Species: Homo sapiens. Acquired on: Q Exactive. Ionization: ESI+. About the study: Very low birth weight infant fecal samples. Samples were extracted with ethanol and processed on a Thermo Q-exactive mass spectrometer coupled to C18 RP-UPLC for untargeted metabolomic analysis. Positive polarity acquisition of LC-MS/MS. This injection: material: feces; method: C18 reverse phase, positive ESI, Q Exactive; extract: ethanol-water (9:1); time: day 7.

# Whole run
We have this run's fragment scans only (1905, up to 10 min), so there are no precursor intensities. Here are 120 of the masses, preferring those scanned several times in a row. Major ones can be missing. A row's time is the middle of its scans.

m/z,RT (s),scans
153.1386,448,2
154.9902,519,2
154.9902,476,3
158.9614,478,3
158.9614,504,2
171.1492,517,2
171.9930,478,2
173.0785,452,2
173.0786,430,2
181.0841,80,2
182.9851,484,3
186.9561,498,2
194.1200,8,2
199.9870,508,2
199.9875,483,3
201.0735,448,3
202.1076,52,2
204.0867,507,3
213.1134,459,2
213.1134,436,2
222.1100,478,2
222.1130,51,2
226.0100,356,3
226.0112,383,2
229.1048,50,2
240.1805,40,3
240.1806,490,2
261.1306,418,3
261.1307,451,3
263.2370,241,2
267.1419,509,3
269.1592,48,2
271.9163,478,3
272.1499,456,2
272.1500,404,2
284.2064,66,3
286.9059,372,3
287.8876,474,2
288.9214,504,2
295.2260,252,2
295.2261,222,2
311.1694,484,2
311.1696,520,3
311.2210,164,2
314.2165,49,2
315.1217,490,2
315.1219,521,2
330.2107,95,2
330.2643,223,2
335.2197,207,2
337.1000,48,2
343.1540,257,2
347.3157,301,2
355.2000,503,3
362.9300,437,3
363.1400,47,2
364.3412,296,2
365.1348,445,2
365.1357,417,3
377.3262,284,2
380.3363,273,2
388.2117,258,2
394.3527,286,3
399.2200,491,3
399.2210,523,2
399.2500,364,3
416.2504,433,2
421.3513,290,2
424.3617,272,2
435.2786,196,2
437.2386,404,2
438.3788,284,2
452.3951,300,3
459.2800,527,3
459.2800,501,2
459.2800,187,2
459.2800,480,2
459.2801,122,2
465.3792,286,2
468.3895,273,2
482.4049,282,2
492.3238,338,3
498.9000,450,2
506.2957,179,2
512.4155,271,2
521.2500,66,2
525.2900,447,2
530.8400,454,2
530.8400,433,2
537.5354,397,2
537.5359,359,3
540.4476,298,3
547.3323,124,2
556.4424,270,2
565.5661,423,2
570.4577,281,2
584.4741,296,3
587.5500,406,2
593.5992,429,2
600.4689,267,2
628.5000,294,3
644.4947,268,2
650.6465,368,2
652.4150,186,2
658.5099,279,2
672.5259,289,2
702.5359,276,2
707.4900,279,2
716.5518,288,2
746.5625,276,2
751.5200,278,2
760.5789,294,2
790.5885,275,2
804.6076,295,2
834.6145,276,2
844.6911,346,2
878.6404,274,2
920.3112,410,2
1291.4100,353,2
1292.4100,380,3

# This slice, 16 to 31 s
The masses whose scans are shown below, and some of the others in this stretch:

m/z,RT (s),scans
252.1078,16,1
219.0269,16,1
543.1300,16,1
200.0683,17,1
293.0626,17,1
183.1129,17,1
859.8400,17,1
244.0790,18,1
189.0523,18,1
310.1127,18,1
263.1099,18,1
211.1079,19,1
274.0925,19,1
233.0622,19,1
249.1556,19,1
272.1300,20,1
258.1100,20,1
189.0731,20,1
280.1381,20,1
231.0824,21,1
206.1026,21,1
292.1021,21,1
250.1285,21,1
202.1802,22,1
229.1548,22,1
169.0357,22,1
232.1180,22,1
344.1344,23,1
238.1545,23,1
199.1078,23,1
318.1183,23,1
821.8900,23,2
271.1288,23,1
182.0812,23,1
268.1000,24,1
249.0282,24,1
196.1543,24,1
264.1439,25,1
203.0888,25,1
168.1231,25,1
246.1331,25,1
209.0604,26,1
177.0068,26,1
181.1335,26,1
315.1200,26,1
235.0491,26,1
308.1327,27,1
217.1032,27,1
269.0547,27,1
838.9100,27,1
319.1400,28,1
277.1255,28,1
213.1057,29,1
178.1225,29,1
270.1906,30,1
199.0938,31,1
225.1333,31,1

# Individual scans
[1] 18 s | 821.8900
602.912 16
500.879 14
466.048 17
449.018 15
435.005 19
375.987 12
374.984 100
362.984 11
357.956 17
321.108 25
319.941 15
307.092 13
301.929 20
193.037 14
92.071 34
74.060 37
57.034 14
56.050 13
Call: Low-mass fragments fit 92.071 C3H10NO2+, 74.060 C3H8NO+, 57.034 C3H5O+, 56.050 C3H6N+. Formula: undetermined. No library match.

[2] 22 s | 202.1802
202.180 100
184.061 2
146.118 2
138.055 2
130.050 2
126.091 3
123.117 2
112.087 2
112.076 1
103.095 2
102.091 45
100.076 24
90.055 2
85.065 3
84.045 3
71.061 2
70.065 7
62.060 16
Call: [M+H]+ of C11H23NO2; a weak lead is 4-Hydroxy-1-(2-hydroxyethyl)-2,2,6,6-tetramethylpiperidine, CC1(C)CC(O)CC(C)(C)N1CCO or something close to it.
Peaks:
  62.060 = C2H8NO+
  70.065 = C4H8N+
  84.045 = C4H6NO+
  85.065 = C5H9O+
  90.055 = C3H8NO2+
  100.076 = C5H10NO+
  102.091 = C5H12NO+
  123.117 = C9H15+
  146.118 = C7H16NO2+ (loss of C4H8)
  202.180 = precursor
Ranked candidates for C11H23NO2 [M+H]+:
  27% 4-Hydroxy-1-(2-hydroxyethyl)-2,2,6,6-tetramethylpiperidine, CC1(C)CC(O)CC(C)(C)N1CCO
  73% other

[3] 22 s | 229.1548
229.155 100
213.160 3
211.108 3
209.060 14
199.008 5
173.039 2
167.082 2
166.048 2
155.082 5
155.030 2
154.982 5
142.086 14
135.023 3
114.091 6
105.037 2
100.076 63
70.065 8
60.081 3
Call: Ion formula C11H21N2O3+; adduct and structure open.
Peaks:
  60.081 = C3H10N+
  70.065 = C4H8N+
  100.076 = C5H10NO+
  114.091 = C6H12NO+
  142.086 = C7H12NO2+ (loss of C4H9NO)
  155.082 = C7H11N2O2+ (loss of C4H10O)
  229.155 = precursor
Ranked candidates:
  23% Tmap, CC(C(=O)N1CCCC1C(=O)[O-])[N+](C)(C)C as [M]+
  3% C[N+](C)(C)CCC(=O)N1CCCC1C(=O)O as [M]+ (in silico)
  74% other

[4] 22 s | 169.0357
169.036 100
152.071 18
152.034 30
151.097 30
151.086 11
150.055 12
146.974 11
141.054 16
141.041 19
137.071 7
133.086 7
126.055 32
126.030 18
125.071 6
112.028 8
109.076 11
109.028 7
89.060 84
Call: Ion formula C5H5N4O3+; adduct and structure open. This scan alone may not settle the call.

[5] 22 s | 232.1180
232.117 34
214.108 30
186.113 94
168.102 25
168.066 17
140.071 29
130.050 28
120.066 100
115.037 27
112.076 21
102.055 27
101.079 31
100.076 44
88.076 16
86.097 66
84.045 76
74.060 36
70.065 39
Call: Ion formula C10H18NO5+; adduct and structure open. Class: Carboxylic acids and derivatives.
Peaks:
  70.065 = C4H8N+
  74.060 = C3H8NO+
  84.045 = C4H6NO+
  86.097 = C5H12N+
  88.076 = C4H10NO+
  100.076 = C5H10NO+
  102.055 = C4H8NO2+
  112.076 = C6H10NO+
  120.066 = C4H10NO3+
  130.050 = C5H8NO3+
  140.071 = C7H10NO2+ (loss of C3H8O3)
  168.066 = C8H10NO3+
  168.102 = C9H14NO2+ (loss of CH2O2 + H2O)
  186.113 = C9H16NO3+ (loss of CH2O2)
  214.108 = C10H16NO4+ (loss of H2O)
  232.117 = precursor

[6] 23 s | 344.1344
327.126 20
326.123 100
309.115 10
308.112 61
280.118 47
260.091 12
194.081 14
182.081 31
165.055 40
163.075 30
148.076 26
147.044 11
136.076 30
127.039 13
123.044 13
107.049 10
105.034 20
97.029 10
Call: [M+H]+ of C15H21NO8; probably N-Fructosyl tyrosine, O=C(O)C(Cc1ccc(O)cc1)NCC1(O)OC(CO)C(O)C1O or a near isomer.
Peaks:
  97.029 = C5H5O2+
  105.034 = C7H5O+
  107.049 = C7H7O+
  123.044 = C7H7O2+
  127.039 = C6H7O3+
  136.076 = C8H10NO+
  147.044 = C9H7O2+
  148.076 = C9H10NO+
  163.075 = C10H11O2+
  165.055 = C9H9O3+
  182.081 = C9H12NO3+
  194.081 = C10H12NO3+
  260.091 = C14H14NO4+
  280.118 = C14H18NO5+ (loss of CH2O2 + H2O)
  308.112 = C15H18NO6+ (loss of 2 H2O)
  326.123 = C15H20NO7+ (loss of H2O)
Ranked candidates for C15H21NO8 [M+H]+:
  26% N-Fructosyl tyrosine, O=C(O)C(Cc1ccc(O)cc1)NCC1(O)OC(CO)C(O)C1O
  15% N-(1-deoxy-fructopyranos-1-yl)-tyrosine betaine, O=C(O)C(Cc1ccc(O)cc1)NCC1(O)OCC(O)C(O)C1O
  3% O=C(O)C(Cc1ccc(O)cc1)NCC(=O)C(O)C(O)C(O)CO
  56% other

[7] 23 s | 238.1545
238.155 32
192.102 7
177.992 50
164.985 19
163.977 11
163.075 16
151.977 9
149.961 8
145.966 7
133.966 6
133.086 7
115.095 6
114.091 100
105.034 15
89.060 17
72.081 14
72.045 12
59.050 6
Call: Tentative composition C12H20N3O2+.
Peaks:
  59.050 = C3H7O+
  72.045 = C3H6NO+
  72.081 = C4H10N+
  105.034 = C7H5O+
  114.091 = C6H12NO+
  163.075 = C10H11O2+ (loss of C2H9N3)
  192.102 = C11H14NO2+ (loss of CH6N2)
  238.155 = precursor

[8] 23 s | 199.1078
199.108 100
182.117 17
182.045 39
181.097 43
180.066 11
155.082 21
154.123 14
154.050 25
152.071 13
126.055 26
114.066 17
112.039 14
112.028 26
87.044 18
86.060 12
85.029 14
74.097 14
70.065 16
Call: Ion C9H15N2O3+, likely [M+H]+ of C9H14N2O3; structure open.
Peaks:
  70.065 = C4H8N+
  74.097 = C4H12N+
  85.029 = C4H5O2+
  86.060 = C4H8NO+
  87.044 = C4H7O2+
  112.039 = C5H6NO2+ (loss of C4H9NO)
  126.055 = C6H8NO2+ (loss of C3H7NO)
  152.071 = C8H10NO2+ (loss of CH5NO)
  154.050 = C7H8NO3+ (loss of C2H7N)
  155.082 = C7H11N2O2+ (loss of C2H4O)
  181.097 = C9H13N2O2+ (loss of H2O)
  199.108 = precursor

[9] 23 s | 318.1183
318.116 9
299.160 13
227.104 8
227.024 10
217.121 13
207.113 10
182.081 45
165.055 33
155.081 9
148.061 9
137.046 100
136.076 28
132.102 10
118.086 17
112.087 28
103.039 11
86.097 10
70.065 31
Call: Low-mass fragments fit 118.086 C5H12NO2+, 103.039 C4H7O3+, 86.097 C5H12N+, 70.065 C4H8N+. Possible markers: 70.065 (proline immonium). Formula: undetermined. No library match.

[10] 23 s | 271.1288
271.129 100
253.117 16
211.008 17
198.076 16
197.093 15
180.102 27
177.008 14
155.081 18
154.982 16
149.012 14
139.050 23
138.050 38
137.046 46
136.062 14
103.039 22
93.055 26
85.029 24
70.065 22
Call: Ion C12H19N2O5+, likely [M+H]+ of C12H18N2O5; structure open.
Peaks:
  70.065 = C4H8N+
  85.029 = C4H5O2+
  93.055 = C3H9O3+
  103.039 = C4H7O3+
  139.050 = C6H7N2O2+
  155.081 = C7H11N2O2+
  180.102 = C10H14NO2+ (loss of C2H5NO3)
  197.093 = C9H13N2O3+ (loss of C3H6O2)
  198.076 = C9H12NO4+ (loss of C3H7NO)
  253.117 = C12H17N2O4+ (loss of H2O)
  271.129 = precursor
Ranked candidates for C12H18N2O5 [M+H]+:
  25% Epervudine, CC(C)c1cn(C2CC(O)C(CO)O2)c(=O)[nH]c1=O
  9% 6-(phenylhydrazinylidene)hexane-1,2,3,4,5-pentol, OCC(O)C(O)C(O)C(O)C=NNc1ccccc1
  66% other

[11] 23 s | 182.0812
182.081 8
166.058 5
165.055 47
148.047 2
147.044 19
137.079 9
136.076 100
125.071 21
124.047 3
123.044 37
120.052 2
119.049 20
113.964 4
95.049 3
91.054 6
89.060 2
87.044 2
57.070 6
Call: Elutes with scan 8, and together they fit one molecule, C9H14N2O3, as [M+H]+ there and [M+H-NH3]+ here. From this scan alone: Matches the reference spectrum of Tyrosine. Formula C9H11NO3, ion [M+H]+, structure NC(Cc1ccc(O)cc1)C(=O)O.
Peaks:
  91.054 = C7H7+ (loss of C2H5NO3)
  95.049 = C6H7O+ (loss of C3H5NO2)
  119.049 = C8H7O+ (loss of CH5NO2)
  123.044 = C7H7O2+ (loss of C2H5NO)
  136.076 = C8H10NO+ (loss of CH2O2)
  147.044 = C9H7O2+ (loss of H2O + NH3)
  165.055 = C9H9O3+ (loss of NH3)
  182.081 = precursor

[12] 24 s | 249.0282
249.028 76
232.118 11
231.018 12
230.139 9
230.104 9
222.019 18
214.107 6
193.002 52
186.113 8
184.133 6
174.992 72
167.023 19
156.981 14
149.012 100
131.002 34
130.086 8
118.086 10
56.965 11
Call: Likely metal adduct ion.

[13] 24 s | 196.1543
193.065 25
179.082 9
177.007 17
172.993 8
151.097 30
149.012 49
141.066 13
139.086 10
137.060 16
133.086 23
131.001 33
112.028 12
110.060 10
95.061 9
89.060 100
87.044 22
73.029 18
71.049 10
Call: [M+NH4]+ of C8H18O4; a weak lead is 2-[2-(2-Ethoxyethoxy)ethoxy]ethanol, CCOCCOCCOCCO or something close to it.
Peaks:
  71.049 = C4H7O+
  73.029 = C3H5O2+
  87.044 = C4H7O2+
  89.060 = C4H9O2+
  151.097 = C6H15O4+ (loss of C2H7N)
Ranked candidates for C8H18O4 [M+NH4]+:
  50% 2-[2-(2-Ethoxyethoxy)ethoxy]ethanol, CCOCCOCCOCCO
  50% other

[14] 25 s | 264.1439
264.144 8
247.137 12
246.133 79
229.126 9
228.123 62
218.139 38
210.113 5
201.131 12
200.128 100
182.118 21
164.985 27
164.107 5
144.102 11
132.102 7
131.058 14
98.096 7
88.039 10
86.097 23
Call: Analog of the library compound (CC(C)CC(NC(C=O)C(O)C(O)C(O)CO)C(=O)O); mass difference -30.0106, -CH2O. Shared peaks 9, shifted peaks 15. Likely C11H21NO6, observed as [M+H]+. The scaffold is a hypothesis.
Peaks:
  86.097 = C5H12N+
  88.039 = C3H6NO2+
  98.096 = C6H12N+
  132.102 = C6H14NO2+
  144.102 = C7H14NO2+
  164.107 = C10H14NO+
  182.118 = C10H16NO2+
  200.128 = C10H18NO3+ (loss of CH2O2 + H2O)
  210.113 = C11H16NO3+ (loss of 3 H2O)
  218.139 = C10H20NO4+ (loss of CH2O2)
  228.123 = C11H18NO4+ (loss of 2 H2O)
  246.133 = C11H20NO5+ (loss of H2O)
  264.144 = precursor

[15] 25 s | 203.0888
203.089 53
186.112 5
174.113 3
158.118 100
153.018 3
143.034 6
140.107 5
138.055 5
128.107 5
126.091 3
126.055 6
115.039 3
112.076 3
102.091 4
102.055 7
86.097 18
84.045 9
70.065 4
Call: Low-mass fragments fit 84.045 C4H6NO+. Formula: undetermined. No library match.

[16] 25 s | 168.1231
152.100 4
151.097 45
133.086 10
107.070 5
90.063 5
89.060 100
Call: Likely Triethylene glycol, OCCOCCOCCO (C6H14O4, [M+NH4]+).
Peaks:
  89.060 = C4H9O2+ (*CCOCCO)
  107.070 = C4H11O3+ (*OCCOCCO)
  151.097 = C6H15O4+ (loss of NH3)
Ranked candidates for C6H14O4 [M+NH4]+:
  81% Triethylene glycol, OCCOCCOCCO
  19% other

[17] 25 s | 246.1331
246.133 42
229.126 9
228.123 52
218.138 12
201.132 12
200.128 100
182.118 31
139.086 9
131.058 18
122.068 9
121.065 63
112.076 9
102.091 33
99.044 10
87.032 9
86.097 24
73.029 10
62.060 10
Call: Elutes with scan 14, and the two masses fit one molecule, C11H21NO6, as [M+H]+ there and [M+H-H2O]+ here. So this ion is probably C11H20NO5+.
Peaks:
  62.060 = C2H8NO+
  73.029 = C3H5O2+
  86.097 = C5H12N+
  99.044 = C5H7O2+
  102.091 = C5H12NO+
  112.076 = C6H10NO+
  121.065 = C8H9O+
  182.118 = C10H16NO2+ (loss of CH2O2 + H2O)
  200.128 = C10H18NO3+ (loss of CH2O2)
  218.138 = C10H20NO4+ (loss of CO)
  228.123 = C11H18NO4+ (loss of H2O)
  246.133 = precursor

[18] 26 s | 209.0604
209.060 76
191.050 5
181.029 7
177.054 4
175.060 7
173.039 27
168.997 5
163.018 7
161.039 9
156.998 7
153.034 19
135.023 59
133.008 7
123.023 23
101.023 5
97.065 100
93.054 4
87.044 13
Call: Precursor loses 2 H2O to 173.039. Low-mass fragments fit 87.044 C4H7O2+. Formula candidates: C14H9O2+ 0.78. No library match.

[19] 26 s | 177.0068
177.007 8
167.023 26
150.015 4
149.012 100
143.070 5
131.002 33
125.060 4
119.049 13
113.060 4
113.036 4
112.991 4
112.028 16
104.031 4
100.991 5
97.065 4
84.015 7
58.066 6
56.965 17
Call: Probably not a sample metabolite as such: calcium adduct ion, CaC4H9O5+.

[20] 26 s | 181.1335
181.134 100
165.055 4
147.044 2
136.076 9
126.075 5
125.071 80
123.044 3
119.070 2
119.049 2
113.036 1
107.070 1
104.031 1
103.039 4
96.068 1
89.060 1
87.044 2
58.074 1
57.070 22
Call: Ion C10H17N2O+, likely [M+H]+ of C10H16N2O; structure open.
Peaks:
  57.070 = C4H9+
  125.071 = C6H9N2O+ (loss of C4H8)
  136.076 = C8H10NO+ (loss of C2H7N)
  181.134 = precursor

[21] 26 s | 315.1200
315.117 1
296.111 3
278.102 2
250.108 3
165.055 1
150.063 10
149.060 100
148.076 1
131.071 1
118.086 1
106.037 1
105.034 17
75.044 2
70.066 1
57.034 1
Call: Formula candidates: C13H19N2O7+ 0.15. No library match.

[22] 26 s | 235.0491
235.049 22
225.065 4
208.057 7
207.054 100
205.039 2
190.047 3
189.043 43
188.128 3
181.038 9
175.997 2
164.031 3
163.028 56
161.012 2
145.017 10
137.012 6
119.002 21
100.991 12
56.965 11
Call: Likely metal adduct ion.

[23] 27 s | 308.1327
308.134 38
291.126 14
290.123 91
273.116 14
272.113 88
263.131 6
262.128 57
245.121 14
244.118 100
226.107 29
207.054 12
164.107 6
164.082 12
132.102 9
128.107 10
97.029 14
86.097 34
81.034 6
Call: Ion C12H22NO8+, likely [M+H]+ of C12H21NO8; structure open. Class: Carboxylic acids and derivatives.
Peaks:
  81.034 = C5H5O+
  86.097 = C5H12N+
  97.029 = C5H5O2+
  128.107 = C7H14NO+
  132.102 = C6H14NO2+
  164.107 = C10H14NO+
  207.054 = C10H9NO4+•
  226.107 = C11H16NO4+
  244.118 = C11H18NO5+ (loss of CH2O2 + H2O)
  262.128 = C11H20NO6+ (loss of CH2O2)
  272.113 = C12H18NO6+ (loss of 2 H2O)
  290.123 = C12H20NO7+ (loss of H2O)
  308.134 = precursor
Ranked candidates for C12H21NO8 [M+H]+:
  10% CC(C)CC(NC(=O)C1OC(O)C(O)C(O)C1O)C(=O)O (in silico)
  90% other

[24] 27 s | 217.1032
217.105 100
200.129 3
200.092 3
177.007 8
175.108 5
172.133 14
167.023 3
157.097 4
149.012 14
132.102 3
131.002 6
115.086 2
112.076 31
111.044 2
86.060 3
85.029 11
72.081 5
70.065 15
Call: Formula: undetermined. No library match.

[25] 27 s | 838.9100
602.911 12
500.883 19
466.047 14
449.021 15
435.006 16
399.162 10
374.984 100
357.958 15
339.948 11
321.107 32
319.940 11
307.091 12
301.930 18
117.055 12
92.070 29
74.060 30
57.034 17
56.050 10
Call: Low-mass fragments fit 117.055 C5H9O3+, 92.070 C3H10NO2+, 74.060 C3H8NO+, 57.034 C3H5O+, 56.050 C3H6N+. Formula: undetermined. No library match.

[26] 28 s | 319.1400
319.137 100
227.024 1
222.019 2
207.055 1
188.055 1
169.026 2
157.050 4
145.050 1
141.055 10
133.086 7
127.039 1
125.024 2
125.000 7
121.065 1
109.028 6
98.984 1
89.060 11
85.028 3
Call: Low-mass fragments fit 89.060 C4H9O2+, 85.028 C4H5O2+. Possible markers: 89.060 (polyethylene glycol unit). Formula: undetermined. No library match.

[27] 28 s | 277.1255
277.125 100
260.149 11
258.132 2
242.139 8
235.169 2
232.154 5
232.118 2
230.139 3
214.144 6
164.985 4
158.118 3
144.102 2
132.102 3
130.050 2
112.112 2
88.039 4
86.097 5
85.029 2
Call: Low-mass fragments fit 130.050 C5H8NO3+, 112.112 C7H14N+, 88.039 C3H6NO2+, 86.097 C5H12N+, 85.029 C4H5O2+. Possible markers: 86.097 (leucine or isoleucine immonium). Formula: undetermined. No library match.

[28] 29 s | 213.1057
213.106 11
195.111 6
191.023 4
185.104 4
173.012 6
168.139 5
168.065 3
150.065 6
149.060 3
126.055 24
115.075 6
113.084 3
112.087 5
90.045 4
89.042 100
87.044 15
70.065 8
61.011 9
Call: Low-mass fragments fit 70.065 C4H8N+. Formula: undetermined. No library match.

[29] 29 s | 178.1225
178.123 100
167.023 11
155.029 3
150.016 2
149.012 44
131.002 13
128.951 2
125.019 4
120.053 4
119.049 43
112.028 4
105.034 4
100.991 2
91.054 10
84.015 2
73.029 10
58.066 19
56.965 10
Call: Tentative composition C11H16NO+. This scan alone may not settle the call.

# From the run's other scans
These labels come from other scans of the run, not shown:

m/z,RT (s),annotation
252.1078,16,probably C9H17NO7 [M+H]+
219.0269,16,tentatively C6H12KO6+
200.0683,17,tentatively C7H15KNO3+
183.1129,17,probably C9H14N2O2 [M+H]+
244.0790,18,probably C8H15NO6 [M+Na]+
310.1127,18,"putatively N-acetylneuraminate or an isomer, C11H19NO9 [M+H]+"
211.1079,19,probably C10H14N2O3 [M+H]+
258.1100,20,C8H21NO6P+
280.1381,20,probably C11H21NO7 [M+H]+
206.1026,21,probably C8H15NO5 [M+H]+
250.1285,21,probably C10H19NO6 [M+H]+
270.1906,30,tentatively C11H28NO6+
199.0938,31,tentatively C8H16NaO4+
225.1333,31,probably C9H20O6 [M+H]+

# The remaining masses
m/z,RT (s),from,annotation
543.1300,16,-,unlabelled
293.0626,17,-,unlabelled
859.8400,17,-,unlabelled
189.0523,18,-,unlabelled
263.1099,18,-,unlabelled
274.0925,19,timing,probably [M+H-2H2O]+ of the molecule that gives 310.1127 (putatively N-acetylneuraminate or an isomer)
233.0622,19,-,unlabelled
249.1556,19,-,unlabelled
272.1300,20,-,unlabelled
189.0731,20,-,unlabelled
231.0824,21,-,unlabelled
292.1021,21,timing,probably [M+H-H2O]+ of the molecule that gives 310.1127 (putatively N-acetylneuraminate or an isomer)
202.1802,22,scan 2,"tentatively 4-Hydroxy-1-(2-hydroxyethyl)-2,2,6,6-tetramethylpiperidine or an isomer, C11H23NO2 [M+H]+, usually a lab contaminant"
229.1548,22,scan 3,C11H21N2O3+
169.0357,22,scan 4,probably C5H5N4O3+
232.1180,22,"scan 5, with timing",probably [M+H-H2O]+ of the molecule that gives 250.1285 (C10H19NO6)
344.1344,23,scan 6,"likely N-Fructosyl tyrosine or an isomer, C15H21NO8 [M+H]+"
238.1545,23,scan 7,tentatively C12H20N3O2+
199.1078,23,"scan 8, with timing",probably [M+NH4]+ of the molecule that gives 182.0812 (putatively Tyrosine)
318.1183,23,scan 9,unlabelled
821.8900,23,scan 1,unlabelled
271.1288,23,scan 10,probably C12H18N2O5 [M+H]+
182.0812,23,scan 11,"putatively Tyrosine, C9H11NO3 [M+H]+"
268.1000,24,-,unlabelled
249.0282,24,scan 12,probably a metal adduct ion
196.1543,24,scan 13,"tentatively 2-[2-(2-Ethoxyethoxy)ethoxy]ethanol or an isomer, C8H18O4 [M+NH4]+, usually a lab contaminant"
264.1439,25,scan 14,probably C11H21NO6 [M+H]+
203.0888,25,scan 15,unlabelled
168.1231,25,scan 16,"likely Triethylene glycol, C6H14O4 [M+NH4]+, usually a lab contaminant"
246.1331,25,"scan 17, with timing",probably [M+H-H2O]+ of the molecule that gives 264.1439 (C11H21NO6)
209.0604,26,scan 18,unlabelled
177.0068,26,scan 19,probably a calcium adduct ion
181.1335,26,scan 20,probably C10H16N2O [M+H]+
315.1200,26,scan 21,unlabelled
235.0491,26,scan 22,probably a metal adduct ion
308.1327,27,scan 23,probably C12H21NO8 [M+H]+
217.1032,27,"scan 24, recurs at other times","unlabelled (perhaps background, or a peak's tail)"
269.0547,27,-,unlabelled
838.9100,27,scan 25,unlabelled
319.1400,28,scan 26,unlabelled
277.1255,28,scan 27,unlabelled
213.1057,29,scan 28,unlabelled
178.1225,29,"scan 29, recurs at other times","tentatively C11H16NO+ (perhaps background, or a peak's tail)"

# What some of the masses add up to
- At 18 s, 3 masses probably come from one molecule, putatively N-acetylneuraminate or an isomer (C11H19NO9): 310.1127 [M+H]+, 292.1021 [M+H-H2O]+ and 274.0925 [M+H-2H2O]+.
- At 21 s, 2 masses probably come from one molecule, C10H19NO6: 250.1285 [M+H]+ and 232.1180 [M+H-H2O]+.
- At 23 s, 2 masses probably come from one molecule, putatively Tyrosine (C9H11NO3): 182.0812 [M+H]+ and 199.1078 [M+NH4]+.
- At 25 s, 2 masses probably come from one molecule, C11H21NO6: 264.1439 [M+H]+ and 246.1331 [M+H-H2O]+.